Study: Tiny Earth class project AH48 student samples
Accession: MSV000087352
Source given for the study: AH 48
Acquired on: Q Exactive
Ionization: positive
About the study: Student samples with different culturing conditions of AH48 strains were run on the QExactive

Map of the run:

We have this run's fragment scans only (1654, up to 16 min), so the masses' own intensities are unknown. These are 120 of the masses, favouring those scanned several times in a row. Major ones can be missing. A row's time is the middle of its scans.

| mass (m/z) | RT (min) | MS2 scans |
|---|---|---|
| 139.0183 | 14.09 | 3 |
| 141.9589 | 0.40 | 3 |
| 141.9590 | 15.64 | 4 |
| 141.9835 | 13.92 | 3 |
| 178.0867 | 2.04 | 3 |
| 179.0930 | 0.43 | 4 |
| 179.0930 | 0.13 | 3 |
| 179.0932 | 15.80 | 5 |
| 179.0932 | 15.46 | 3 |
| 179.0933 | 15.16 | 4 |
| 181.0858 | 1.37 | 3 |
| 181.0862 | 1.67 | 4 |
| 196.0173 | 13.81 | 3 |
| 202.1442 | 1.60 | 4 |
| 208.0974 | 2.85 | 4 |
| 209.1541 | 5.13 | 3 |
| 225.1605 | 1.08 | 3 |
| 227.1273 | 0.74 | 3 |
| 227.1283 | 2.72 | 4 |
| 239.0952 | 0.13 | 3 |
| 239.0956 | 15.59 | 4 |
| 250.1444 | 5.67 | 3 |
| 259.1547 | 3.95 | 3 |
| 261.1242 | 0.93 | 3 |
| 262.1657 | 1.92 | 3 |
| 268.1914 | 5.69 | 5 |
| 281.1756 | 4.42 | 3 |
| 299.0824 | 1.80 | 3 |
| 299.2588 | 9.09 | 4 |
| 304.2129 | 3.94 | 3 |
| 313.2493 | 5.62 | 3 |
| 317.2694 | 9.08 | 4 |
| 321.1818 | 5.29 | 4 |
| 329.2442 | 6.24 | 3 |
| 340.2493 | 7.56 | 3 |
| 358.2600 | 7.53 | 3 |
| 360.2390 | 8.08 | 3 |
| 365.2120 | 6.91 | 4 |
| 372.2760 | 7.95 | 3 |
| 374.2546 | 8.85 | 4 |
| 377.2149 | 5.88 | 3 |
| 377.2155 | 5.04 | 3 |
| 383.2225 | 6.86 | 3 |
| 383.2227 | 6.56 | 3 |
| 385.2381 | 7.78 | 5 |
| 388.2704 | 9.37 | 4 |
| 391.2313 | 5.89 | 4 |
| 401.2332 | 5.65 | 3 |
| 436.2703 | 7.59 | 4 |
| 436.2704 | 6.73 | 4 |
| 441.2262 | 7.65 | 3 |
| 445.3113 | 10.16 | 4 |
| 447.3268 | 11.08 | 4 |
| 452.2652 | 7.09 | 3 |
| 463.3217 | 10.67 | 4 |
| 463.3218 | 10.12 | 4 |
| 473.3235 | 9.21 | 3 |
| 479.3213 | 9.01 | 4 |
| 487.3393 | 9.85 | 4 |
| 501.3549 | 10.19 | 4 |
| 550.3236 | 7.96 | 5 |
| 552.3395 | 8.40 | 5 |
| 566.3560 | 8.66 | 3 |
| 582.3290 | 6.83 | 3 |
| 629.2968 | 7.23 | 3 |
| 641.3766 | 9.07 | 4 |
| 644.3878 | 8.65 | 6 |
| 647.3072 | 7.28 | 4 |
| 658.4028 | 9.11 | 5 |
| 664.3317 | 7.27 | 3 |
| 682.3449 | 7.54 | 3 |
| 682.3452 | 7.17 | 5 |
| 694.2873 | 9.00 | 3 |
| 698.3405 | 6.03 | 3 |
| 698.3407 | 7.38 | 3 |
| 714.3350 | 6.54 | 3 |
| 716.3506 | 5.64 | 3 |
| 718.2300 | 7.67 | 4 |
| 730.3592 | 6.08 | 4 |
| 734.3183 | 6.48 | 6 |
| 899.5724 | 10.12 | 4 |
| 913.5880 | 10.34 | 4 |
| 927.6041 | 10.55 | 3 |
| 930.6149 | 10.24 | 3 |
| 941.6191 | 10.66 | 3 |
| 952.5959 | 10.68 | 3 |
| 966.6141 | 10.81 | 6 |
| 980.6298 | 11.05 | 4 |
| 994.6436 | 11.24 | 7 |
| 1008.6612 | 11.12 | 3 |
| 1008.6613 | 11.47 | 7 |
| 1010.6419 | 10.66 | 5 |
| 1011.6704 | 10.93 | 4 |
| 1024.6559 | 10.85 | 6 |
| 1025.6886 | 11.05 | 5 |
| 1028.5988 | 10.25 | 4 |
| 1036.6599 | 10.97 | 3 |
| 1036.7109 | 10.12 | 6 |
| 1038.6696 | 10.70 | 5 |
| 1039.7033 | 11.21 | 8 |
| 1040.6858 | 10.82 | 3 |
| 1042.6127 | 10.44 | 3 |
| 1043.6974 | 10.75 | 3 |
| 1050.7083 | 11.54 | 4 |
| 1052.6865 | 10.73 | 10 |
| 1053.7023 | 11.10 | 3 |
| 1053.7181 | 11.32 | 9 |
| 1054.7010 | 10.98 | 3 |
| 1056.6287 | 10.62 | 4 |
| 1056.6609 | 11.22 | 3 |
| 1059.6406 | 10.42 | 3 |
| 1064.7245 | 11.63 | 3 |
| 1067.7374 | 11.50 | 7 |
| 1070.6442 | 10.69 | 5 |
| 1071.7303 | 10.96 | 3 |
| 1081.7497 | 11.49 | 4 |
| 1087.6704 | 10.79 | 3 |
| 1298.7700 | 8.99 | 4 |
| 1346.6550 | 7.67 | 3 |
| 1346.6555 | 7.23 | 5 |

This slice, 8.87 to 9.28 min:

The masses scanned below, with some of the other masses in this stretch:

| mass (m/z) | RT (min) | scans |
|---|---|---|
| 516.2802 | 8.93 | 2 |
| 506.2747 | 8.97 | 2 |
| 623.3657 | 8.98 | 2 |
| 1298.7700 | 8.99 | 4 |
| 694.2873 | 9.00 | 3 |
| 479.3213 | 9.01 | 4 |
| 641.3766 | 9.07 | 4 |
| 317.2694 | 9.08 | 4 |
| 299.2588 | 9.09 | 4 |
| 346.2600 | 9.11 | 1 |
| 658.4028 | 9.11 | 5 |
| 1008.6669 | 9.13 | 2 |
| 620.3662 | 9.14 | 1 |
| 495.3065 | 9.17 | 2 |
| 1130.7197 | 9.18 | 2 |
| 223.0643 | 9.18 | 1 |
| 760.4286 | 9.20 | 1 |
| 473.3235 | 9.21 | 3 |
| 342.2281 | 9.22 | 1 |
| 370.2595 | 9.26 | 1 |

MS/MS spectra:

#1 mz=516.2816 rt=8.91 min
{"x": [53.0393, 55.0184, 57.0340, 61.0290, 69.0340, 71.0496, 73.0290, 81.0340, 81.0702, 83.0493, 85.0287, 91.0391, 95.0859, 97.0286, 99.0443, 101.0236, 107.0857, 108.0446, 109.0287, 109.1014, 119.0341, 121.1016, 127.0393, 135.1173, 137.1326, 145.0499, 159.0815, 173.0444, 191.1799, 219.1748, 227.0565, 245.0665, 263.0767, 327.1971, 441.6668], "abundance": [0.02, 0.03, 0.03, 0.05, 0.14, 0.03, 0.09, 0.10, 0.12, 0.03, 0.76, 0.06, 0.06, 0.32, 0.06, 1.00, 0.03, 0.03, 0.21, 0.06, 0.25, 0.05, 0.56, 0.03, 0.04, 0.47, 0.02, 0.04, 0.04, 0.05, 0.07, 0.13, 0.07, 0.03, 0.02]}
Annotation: Likely formula C25H38O10 ([M+NH4]+, ion C25H42NO10+).
Fragment ions:
61.0290: C2H5O2+
69.0340: C4H5O+
73.0290: C3H5O2+
81.0340: C5H5O+
81.0702: C6H9+
85.0287: C4H5O2+
91.0391: C3H7O3+
95.0859: C7H11+
97.0286: C5H5O2+
99.0443: C5H7O2+
101.0236: C4H5O3+
109.0287: C6H5O2+
109.1014: C8H13+
119.0341: C4H7O4+
121.1016: C9H13+
127.0393: C6H7O3+
137.1326: C10H17+
145.0499: C6H9O4+
173.0444: C7H9O5+
191.1799: C14H23+
219.1748: C15H23O+
227.0565: C10H11O6+
245.0665: C10H13O7+
263.0767: C10H15O8+

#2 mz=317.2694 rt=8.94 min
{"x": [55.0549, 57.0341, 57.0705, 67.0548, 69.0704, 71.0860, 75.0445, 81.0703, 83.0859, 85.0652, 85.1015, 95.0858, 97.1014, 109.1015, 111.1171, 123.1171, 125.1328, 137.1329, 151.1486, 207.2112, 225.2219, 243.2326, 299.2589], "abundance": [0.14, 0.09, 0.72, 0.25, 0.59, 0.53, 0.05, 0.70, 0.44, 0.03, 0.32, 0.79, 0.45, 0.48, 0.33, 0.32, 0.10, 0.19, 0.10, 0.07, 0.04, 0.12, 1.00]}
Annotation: Ion formula C18H37O4+; adduct and structure open. Class: Glycerolipids.
Fragment ions:
55.0549: C4H7+
57.0341: C3H5O+
57.0705: C4H9+
67.0548: C5H7+
69.0704: C5H9+
71.0860: C5H11+
75.0445: C3H7O2+
81.0703: C6H9+
83.0859: C6H11+
85.1015: C6H13+
95.0858: C7H11+
97.1014: C7H13+
109.1015: C8H13+
111.1171: C8H15+
123.1171: C9H15+
125.1328: C9H17+ (loss of C9H20O4)
137.1329: C10H17+
151.1486: C11H19+
207.2112: C15H27+
243.2326: C15H31O2+ (loss of C3H6O2)
299.2589: C18H35O3+ (loss of H2O)

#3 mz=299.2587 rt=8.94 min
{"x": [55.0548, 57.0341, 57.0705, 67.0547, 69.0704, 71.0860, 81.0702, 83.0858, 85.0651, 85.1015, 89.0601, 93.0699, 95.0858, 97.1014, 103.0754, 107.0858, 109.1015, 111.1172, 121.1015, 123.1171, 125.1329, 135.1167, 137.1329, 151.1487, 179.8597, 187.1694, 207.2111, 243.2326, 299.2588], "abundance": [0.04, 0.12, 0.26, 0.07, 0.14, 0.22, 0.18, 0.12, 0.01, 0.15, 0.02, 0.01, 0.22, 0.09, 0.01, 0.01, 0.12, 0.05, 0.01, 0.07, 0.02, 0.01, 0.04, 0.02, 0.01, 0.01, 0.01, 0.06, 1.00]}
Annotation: Ion formula C18H35O3+; adduct and structure open.
Fragment ions:
55.0548: C4H7+
57.0341: C3H5O+
57.0705: C4H9+
67.0547: C5H7+
69.0704: C5H9+
71.0860: C5H11+
81.0702: C6H9+
83.0858: C6H11+
85.0651: C5H9O+
85.1015: C6H13+
95.0858: C7H11+
97.1014: C7H13+
103.0754: C5H11O2+ (loss of C13H24O)
109.1015: C8H13+ (loss of C10H22O3)
111.1172: C8H15+ (loss of C10H20O3)
123.1171: C9H15+ (loss of C9H20O3)
125.1329: C9H17+ (loss of C9H18O3)
137.1329: C10H17+ (loss of C8H18O3)
151.1487: C11H19+ (loss of C7H16O3)
243.2326: C15H31O2+ (loss of C3H4O)
299.2588: C18H35O3+ (precursor)

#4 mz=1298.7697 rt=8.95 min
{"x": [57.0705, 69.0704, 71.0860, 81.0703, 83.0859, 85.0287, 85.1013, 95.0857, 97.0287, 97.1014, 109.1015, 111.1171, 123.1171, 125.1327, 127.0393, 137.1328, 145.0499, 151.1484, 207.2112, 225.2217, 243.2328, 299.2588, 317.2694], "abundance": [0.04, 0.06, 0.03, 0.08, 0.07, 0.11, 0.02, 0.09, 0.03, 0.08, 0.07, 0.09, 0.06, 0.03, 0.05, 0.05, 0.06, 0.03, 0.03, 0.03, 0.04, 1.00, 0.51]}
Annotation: Best ion formula, uncertain: C60H116NO28+.
Fragment ions:
57.0705: C4H9+
69.0704: C5H9+
81.0703: C6H9+
83.0859: C6H11+
85.0287: C4H5O2+
95.0857: C7H11+
97.1014: C7H13+
109.1015: C8H13+
111.1171: C8H15+
123.1171: C9H15+
127.0393: C6H7O3+
137.1328: C10H17+
145.0499: C6H9O4+
299.2588: C18H35O3+
317.2694: C18H37O4+

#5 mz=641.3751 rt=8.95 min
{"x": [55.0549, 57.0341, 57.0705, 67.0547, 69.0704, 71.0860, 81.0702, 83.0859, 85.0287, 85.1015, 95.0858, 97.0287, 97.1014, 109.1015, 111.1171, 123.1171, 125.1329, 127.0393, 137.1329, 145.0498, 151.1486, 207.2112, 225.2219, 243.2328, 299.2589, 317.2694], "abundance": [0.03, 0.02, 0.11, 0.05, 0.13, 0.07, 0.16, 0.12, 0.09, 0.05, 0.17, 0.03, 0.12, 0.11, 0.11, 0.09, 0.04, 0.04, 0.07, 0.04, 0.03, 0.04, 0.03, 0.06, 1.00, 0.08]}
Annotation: Best ion formula, uncertain: C30H57O14+.
Fragment ions:
57.0705: C4H9+
67.0547: C5H7+
69.0704: C5H9+
71.0860: C5H11+
81.0702: C6H9+
83.0859: C6H11+
85.0287: C4H5O2+
85.1015: C6H13+
95.0858: C7H11+
97.1014: C7H13+
109.1015: C8H13+
111.1171: C8H15+
123.1171: C9H15+
125.1329: C9H17+
137.1329: C10H17+
243.2328: C15H31O2+
299.2589: C18H35O3+
317.2694: C18H37O4+

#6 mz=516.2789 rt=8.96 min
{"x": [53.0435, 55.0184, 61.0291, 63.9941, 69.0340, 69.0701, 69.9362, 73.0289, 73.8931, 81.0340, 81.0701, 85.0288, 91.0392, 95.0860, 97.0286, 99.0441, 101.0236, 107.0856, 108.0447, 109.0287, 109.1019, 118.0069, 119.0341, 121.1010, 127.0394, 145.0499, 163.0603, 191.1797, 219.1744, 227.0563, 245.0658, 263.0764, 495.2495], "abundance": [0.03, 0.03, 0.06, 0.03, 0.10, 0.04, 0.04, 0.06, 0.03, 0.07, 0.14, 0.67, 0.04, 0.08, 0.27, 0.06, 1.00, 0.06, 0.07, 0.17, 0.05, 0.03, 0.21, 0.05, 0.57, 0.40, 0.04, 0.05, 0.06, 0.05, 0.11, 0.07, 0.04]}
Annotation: Likely formula C25H38O10 ([M+NH4]+, ion C25H42NO10+).
Fragment ions:
61.0291: C2H5O2+
69.0340: C4H5O+
73.0289: C3H5O2+
81.0340: C5H5O+
81.0701: C6H9+
85.0288: C4H5O2+
91.0392: C3H7O3+
95.0860: C7H11+
97.0286: C5H5O2+
99.0441: C5H7O2+
101.0236: C4H5O3+
107.0856: C8H11+
109.0287: C6H5O2+
109.1019: C8H13+
119.0341: C4H7O4+
121.1010: C9H13+
127.0394: C6H7O3+
145.0499: C6H9O4+
163.0603: C6H11O5+
191.1797: C14H23+
219.1744: C15H23O+
227.0563: C10H11O6+
245.0658: C10H13O7+
263.0764: C10H15O8+

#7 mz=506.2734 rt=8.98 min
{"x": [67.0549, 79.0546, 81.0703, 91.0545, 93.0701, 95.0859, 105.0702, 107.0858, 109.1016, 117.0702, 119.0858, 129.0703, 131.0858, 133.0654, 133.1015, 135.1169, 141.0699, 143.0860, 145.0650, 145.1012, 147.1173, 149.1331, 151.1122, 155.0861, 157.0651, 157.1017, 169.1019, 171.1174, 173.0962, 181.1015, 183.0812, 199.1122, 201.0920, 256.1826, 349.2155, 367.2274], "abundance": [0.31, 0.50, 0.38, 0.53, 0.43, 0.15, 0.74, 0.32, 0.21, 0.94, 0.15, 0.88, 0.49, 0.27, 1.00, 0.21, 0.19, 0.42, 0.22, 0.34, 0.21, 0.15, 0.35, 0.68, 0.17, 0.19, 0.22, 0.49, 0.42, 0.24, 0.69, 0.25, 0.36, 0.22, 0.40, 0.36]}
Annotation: Likely formula C27H36O8 ([M+NH4]+, ion C27H40NO8+).
Ranked candidates for C27H36O8 [M+NH4]+:
7-o-malonyl macrolactin A, CC1CCCC=CC=CC(O)CC(O)CC=CC=CC(OC(=O)CC(=O)O)CC=CC=CC(=O)O1, p=21%
other, p=79%
Fragment ions:
67.0549: C5H7+
79.0546: C6H7+
81.0703: C6H9+
91.0545: C7H7+
93.0701: C7H9+
95.0859: C7H11+
105.0702: C8H9+
107.0858: C8H11+
109.1016: C8H13+
117.0702: C9H9+
119.0858: C9H11+
129.0703: C10H9+
131.0858: C10H11+
133.0654: C9H9O+
133.1015: C10H13+
135.1169: C10H15+
141.0699: C11H9+
143.0860: C11H11+
145.0650: C10H9O+
145.1012: C11H13+
147.1173: C11H15+
149.1331: C11H17+
151.1122: C10H15O+
155.0861: C12H11+
157.0651: C11H9O+
157.1017: C12H13+
169.1019: C13H13+
171.1174: C13H15+
173.0962: C12H13O+
181.1015: C14H13+
183.0812: C13H11O+
199.1122: C14H15O+
201.0920: C13H13O2+
256.1826: C18H24O+•
367.2274: C24H31O3+ (loss of C3H9NO5)

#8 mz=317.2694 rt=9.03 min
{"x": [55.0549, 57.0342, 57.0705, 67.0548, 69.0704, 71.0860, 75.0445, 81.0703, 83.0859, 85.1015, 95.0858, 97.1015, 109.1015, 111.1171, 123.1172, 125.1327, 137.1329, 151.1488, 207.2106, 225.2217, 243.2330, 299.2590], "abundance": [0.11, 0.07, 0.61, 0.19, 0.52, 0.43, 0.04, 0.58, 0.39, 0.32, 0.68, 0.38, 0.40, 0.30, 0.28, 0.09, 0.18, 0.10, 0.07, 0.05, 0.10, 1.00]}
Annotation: Ion formula C18H37O4+; adduct and structure open. Class: Glycerolipids.
Fragment ions:
55.0549: C4H7+
57.0342: C3H5O+
57.0705: C4H9+
67.0548: C5H7+
69.0704: C5H9+
71.0860: C5H11+
75.0445: C3H7O2+
81.0703: C6H9+
83.0859: C6H11+
85.1015: C6H13+
95.0858: C7H11+
97.1015: C7H13+
109.1015: C8H13+
111.1171: C8H15+
123.1172: C9H15+
125.1327: C9H17+ (loss of C9H20O4)
137.1329: C10H17+
151.1488: C11H19+
207.2106: C15H27+
225.2217: C15H29O+ (loss of C3H8O3)
243.2330: C15H31O2+ (loss of C3H6O2)
299.2590: C18H35O3+ (loss of H2O)

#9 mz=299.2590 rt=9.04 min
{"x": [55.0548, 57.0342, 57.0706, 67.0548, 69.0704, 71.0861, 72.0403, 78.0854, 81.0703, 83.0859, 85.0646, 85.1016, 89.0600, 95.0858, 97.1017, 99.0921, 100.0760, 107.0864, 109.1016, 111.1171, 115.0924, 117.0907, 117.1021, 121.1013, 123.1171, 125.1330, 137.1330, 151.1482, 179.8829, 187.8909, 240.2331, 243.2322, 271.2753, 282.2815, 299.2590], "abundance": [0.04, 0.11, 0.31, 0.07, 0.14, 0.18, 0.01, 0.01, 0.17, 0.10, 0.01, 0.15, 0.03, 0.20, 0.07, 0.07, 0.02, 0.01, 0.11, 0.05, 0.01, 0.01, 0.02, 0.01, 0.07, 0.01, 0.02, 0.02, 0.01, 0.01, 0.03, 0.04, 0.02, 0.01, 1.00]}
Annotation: Ion formula C18H35O3+; adduct and structure open.
Fragment ions:
55.0548: C4H7+
57.0342: C3H5O+
57.0706: C4H9+
67.0548: C5H7+
69.0704: C5H9+
71.0861: C5H11+
81.0703: C6H9+
83.0859: C6H11+
85.0646: C5H9O+
85.1016: C6H13+
95.0858: C7H11+
97.1017: C7H13+
109.1016: C8H13+ (loss of C10H22O3)
111.1171: C8H15+ (loss of C10H20O3)
121.1013: C9H13+
123.1171: C9H15+ (loss of C9H20O3)
125.1330: C9H17+ (loss of C9H18O3)
137.1330: C10H17+ (loss of C8H18O3)
151.1482: C11H19+ (loss of C7H16O3)
243.2322: C15H31O2+ (loss of C3H4O)
299.2590: C18H35O3+ (precursor)

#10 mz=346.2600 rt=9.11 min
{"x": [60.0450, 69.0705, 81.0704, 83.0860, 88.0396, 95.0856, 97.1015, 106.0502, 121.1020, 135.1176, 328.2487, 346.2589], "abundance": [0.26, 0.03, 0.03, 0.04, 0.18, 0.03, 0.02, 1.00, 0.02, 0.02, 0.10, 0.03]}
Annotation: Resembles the [M+H]+ spectrum of 3-hydroxylauroyl serine (CCCCCCCCCC(O)CC(=O)NC(CO)C(=O)O, m/z 304.2118); the precursor differs by +C3H6. (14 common, 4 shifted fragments) Formula C18H35NO5, [M+H]+. Suggests C3H6 more (longer chain).
Fragment ions:
60.0450: C2H6NO+
69.0705: C5H9+
81.0704: C6H9+
83.0860: C6H11+
88.0396: C3H6NO2+
95.0856: C7H11+
97.1015: C7H13+
106.0502: C3H8NO3+
121.1020: C9H13+
135.1176: C10H15+
328.2487: C18H34NO4+ (loss of H2O)
346.2589: C18H36NO5+ (precursor)

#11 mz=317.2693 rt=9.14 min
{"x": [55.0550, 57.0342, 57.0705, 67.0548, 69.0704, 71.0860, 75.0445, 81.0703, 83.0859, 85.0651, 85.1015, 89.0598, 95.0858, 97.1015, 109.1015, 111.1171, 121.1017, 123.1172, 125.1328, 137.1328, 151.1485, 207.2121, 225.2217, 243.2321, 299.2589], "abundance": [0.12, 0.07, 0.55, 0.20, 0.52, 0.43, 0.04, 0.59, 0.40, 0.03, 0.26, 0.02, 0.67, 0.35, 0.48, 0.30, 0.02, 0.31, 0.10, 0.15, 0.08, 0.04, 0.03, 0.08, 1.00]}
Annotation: Ion formula C18H37O4+; adduct and structure open. Class: Glycerolipids.
Fragment ions:
55.0550: C4H7+
57.0342: C3H5O+
57.0705: C4H9+
67.0548: C5H7+
69.0704: C5H9+
71.0860: C5H11+
75.0445: C3H7O2+
81.0703: C6H9+
83.0859: C6H11+
85.1015: C6H13+
95.0858: C7H11+
97.1015: C7H13+
109.1015: C8H13+
111.1171: C8H15+
123.1172: C9H15+
125.1328: C9H17+ (loss of C9H20O4)
137.1328: C10H17+
151.1485: C11H19+
207.2121: C15H27+
243.2321: C15H31O2+ (loss of C3H6O2)
299.2589: C18H35O3+ (loss of H2O)

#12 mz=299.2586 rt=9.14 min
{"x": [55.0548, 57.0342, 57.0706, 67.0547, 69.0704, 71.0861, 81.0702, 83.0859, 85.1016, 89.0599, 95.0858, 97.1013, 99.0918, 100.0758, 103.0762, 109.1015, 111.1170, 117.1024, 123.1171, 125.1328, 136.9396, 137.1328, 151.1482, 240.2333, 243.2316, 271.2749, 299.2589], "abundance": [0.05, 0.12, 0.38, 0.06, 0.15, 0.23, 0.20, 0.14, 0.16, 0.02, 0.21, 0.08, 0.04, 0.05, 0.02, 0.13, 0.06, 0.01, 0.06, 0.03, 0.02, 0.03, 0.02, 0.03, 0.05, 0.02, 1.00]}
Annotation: Ion formula C18H35O3+; adduct and structure open. Class: Glycerolipids.
Fragment ions:
55.0548: C4H7+
57.0342: C3H5O+
57.0706: C4H9+
67.0547: C5H7+
69.0704: C5H9+
71.0861: C5H11+
81.0702: C6H9+
83.0859: C6H11+
85.1016: C6H13+
95.0858: C7H11+
97.1013: C7H13+
103.0762: C5H11O2+ (loss of C13H24O)
109.1015: C8H13+ (loss of C10H22O3)
111.1170: C8H15+ (loss of C10H20O3)
123.1171: C9H15+ (loss of C9H20O3)
125.1328: C9H17+ (loss of C9H18O3)
137.1328: C10H17+ (loss of C8H18O3)
151.1482: C11H19+ (loss of C7H16O3)
243.2316: C15H31O2+ (loss of C3H4O)
299.2589: C18H35O3+ (precursor)

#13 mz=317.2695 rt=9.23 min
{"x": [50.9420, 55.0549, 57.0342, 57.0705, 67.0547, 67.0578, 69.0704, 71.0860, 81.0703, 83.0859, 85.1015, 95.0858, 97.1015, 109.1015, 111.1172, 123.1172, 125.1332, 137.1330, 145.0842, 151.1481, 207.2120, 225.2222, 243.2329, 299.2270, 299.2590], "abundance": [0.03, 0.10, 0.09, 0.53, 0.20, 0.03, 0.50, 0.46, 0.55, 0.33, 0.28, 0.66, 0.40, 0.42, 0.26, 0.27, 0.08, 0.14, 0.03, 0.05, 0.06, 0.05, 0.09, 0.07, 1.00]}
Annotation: Ion formula C18H37O4+; adduct and structure open. Class: Glycerolipids.
Fragment ions:
55.0549: C4H7+
57.0342: C3H5O+
57.0705: C4H9+
67.0547: C5H7+
69.0704: C5H9+
71.0860: C5H11+
81.0703: C6H9+
83.0859: C6H11+
85.1015: C6H13+
95.0858: C7H11+
97.1015: C7H13+
109.1015: C8H13+
111.1172: C8H15+
123.1172: C9H15+
125.1332: C9H17+ (loss of C9H20O4)
137.1330: C10H17+
151.1481: C11H19+
207.2120: C15H27+
225.2222: C15H29O+ (loss of C3H8O3)
243.2329: C15H31O2+ (loss of C3H6O2)
299.2590: C18H35O3+ (loss of H2O)

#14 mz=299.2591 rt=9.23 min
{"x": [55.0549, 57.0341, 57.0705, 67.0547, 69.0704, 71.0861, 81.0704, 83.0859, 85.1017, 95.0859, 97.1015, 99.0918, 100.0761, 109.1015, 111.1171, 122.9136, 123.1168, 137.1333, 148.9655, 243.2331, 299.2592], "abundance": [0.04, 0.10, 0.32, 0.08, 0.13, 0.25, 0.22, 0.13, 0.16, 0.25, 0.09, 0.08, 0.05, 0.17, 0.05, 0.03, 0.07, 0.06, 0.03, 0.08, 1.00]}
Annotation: Ion formula C18H35O3+; adduct and structure open.
Fragment ions:
55.0549: C4H7+
57.0341: C3H5O+
57.0705: C4H9+
67.0547: C5H7+
69.0704: C5H9+
71.0861: C5H11+
81.0704: C6H9+
83.0859: C6H11+
85.1017: C6H13+
95.0859: C7H11+
97.1015: C7H13+
109.1015: C8H13+ (loss of C10H22O3)
111.1171: C8H15+ (loss of C10H20O3)
123.1168: C9H15+ (loss of C9H20O3)
137.1333: C10H17+ (loss of C8H18O3)
243.2331: C15H31O2+ (loss of C3H4O)
299.2592: C18H35O3+ (precursor)

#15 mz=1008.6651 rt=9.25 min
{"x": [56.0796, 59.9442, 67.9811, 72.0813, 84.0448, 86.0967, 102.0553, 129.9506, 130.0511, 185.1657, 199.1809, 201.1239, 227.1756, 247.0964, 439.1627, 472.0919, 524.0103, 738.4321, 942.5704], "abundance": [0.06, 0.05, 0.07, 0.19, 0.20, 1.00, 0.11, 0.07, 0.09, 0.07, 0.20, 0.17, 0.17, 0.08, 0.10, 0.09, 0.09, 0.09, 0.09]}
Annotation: Likely formula C51H89N7O13 ([M+H]+, ion C51H90N7O13+).
Ranked candidates for C51H89N7O13 [M+H]+:
Surfactin A, CC(C)CCCCCCCC1CC(=O)NC(CCC(=O)O)C(=O)NC(CC(C)C)C(=O)NC(CC(C)C)C(=O)NC(C(C)C)C(=O)NC(CC(=O)O)C(=O)NC(CC(C)C)C(=O)NC(CC(C)C)C(=O)O1, p=23%
Gageostatin C, CCC(C)CC(C)CCCC=CC(=O)NC(CCC(=O)O)C(=O)NC(CC(C)C)C(=O)NC(CC(C)C)C(=O)NC(C(=O)NC(CC(=O)O)C(=O)NC(CC(C)C)C(=O)NC(CC(C)C)C(=O)O)C(C)C, p=12%
CC(C)CCCCCCCCC1CC(=O)NC(CCC(=O)O)C(=O)NC(CC(C)C)C(=O)NC(CC(C)C)C(=O)NC(C(C)C)C(=O)NC(CC(=O)O)C(=O)NC(CC(C)C)C(=O)NC(C(C)C)C(=O)O1, p=7%
CCC(C)C1NC(=O)C(CC(C)C)NC(=O)C(CC(=O)O)NC(=O)C(C(C)C)NC(=O)C(CC(C)C)NC(=O)C(CC(C)C)NC(=O)C(CCC(=O)O)NC(=O)CC(CCCCCCCC(C)C)OC1=O, p=7%
CCC(C)CCCCCCC1CC(=O)NC(CCC(=O)O)C(=O)NC(CC(C)C)C(=O)NC(CC(C)C)C(=O)NC(C(C)C)C(=O)NC(CC(=O)O)C(=O)NC(CC(C)C)C(=O)NC(CC(C)C)C(=O)O1, p=5%
other, p=46%
Fragment ions:
72.0813: C4H10N+
84.0448: C4H6NO+
86.0967: C5H12N+
102.0553: C4H8NO2+
130.0511: C5H8NO3+
185.1657: C10H21N2O+
199.1809: C11H23N2O+
201.1239: C9H17N2O3+
227.1756: C12H23N2O2+
247.0964: C14H15O4+
738.4321: C36H60N5O11+

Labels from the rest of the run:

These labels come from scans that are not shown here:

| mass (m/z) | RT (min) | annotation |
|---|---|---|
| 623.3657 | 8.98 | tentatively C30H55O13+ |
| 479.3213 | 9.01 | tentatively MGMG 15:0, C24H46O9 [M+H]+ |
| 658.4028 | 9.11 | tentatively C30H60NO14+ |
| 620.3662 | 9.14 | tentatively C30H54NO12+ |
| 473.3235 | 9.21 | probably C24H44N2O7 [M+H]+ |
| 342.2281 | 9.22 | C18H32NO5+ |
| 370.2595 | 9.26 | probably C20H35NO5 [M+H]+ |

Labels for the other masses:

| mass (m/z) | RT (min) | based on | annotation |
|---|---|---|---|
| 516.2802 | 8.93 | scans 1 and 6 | probably C25H38O10 [M+NH4]+ |
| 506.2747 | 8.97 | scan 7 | probably C27H36O8 [M+NH4]+ |
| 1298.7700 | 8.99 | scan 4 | tentatively C60H116NO28+ |
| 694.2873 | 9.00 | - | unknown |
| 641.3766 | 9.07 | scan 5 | tentatively C30H57O14+ |
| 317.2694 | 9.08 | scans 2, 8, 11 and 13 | C18H37O4+ |
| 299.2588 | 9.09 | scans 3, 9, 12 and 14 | C18H35O3+ |
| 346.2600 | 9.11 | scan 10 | probably C18H35NO5 [M+H]+ |
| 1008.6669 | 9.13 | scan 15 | probably C51H89N7O13 [M+H]+ |
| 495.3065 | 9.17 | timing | probably [M+Na]+ of the molecule that gives 473.3235 (C24H44N2O7) |
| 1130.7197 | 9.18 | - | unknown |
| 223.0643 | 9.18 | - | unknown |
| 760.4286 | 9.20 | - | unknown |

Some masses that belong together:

- At 9.21 min, 2 masses probably come from one molecule, C24H44N2O7: 473.3235 [M+H]+ and 495.3065 [M+Na]+.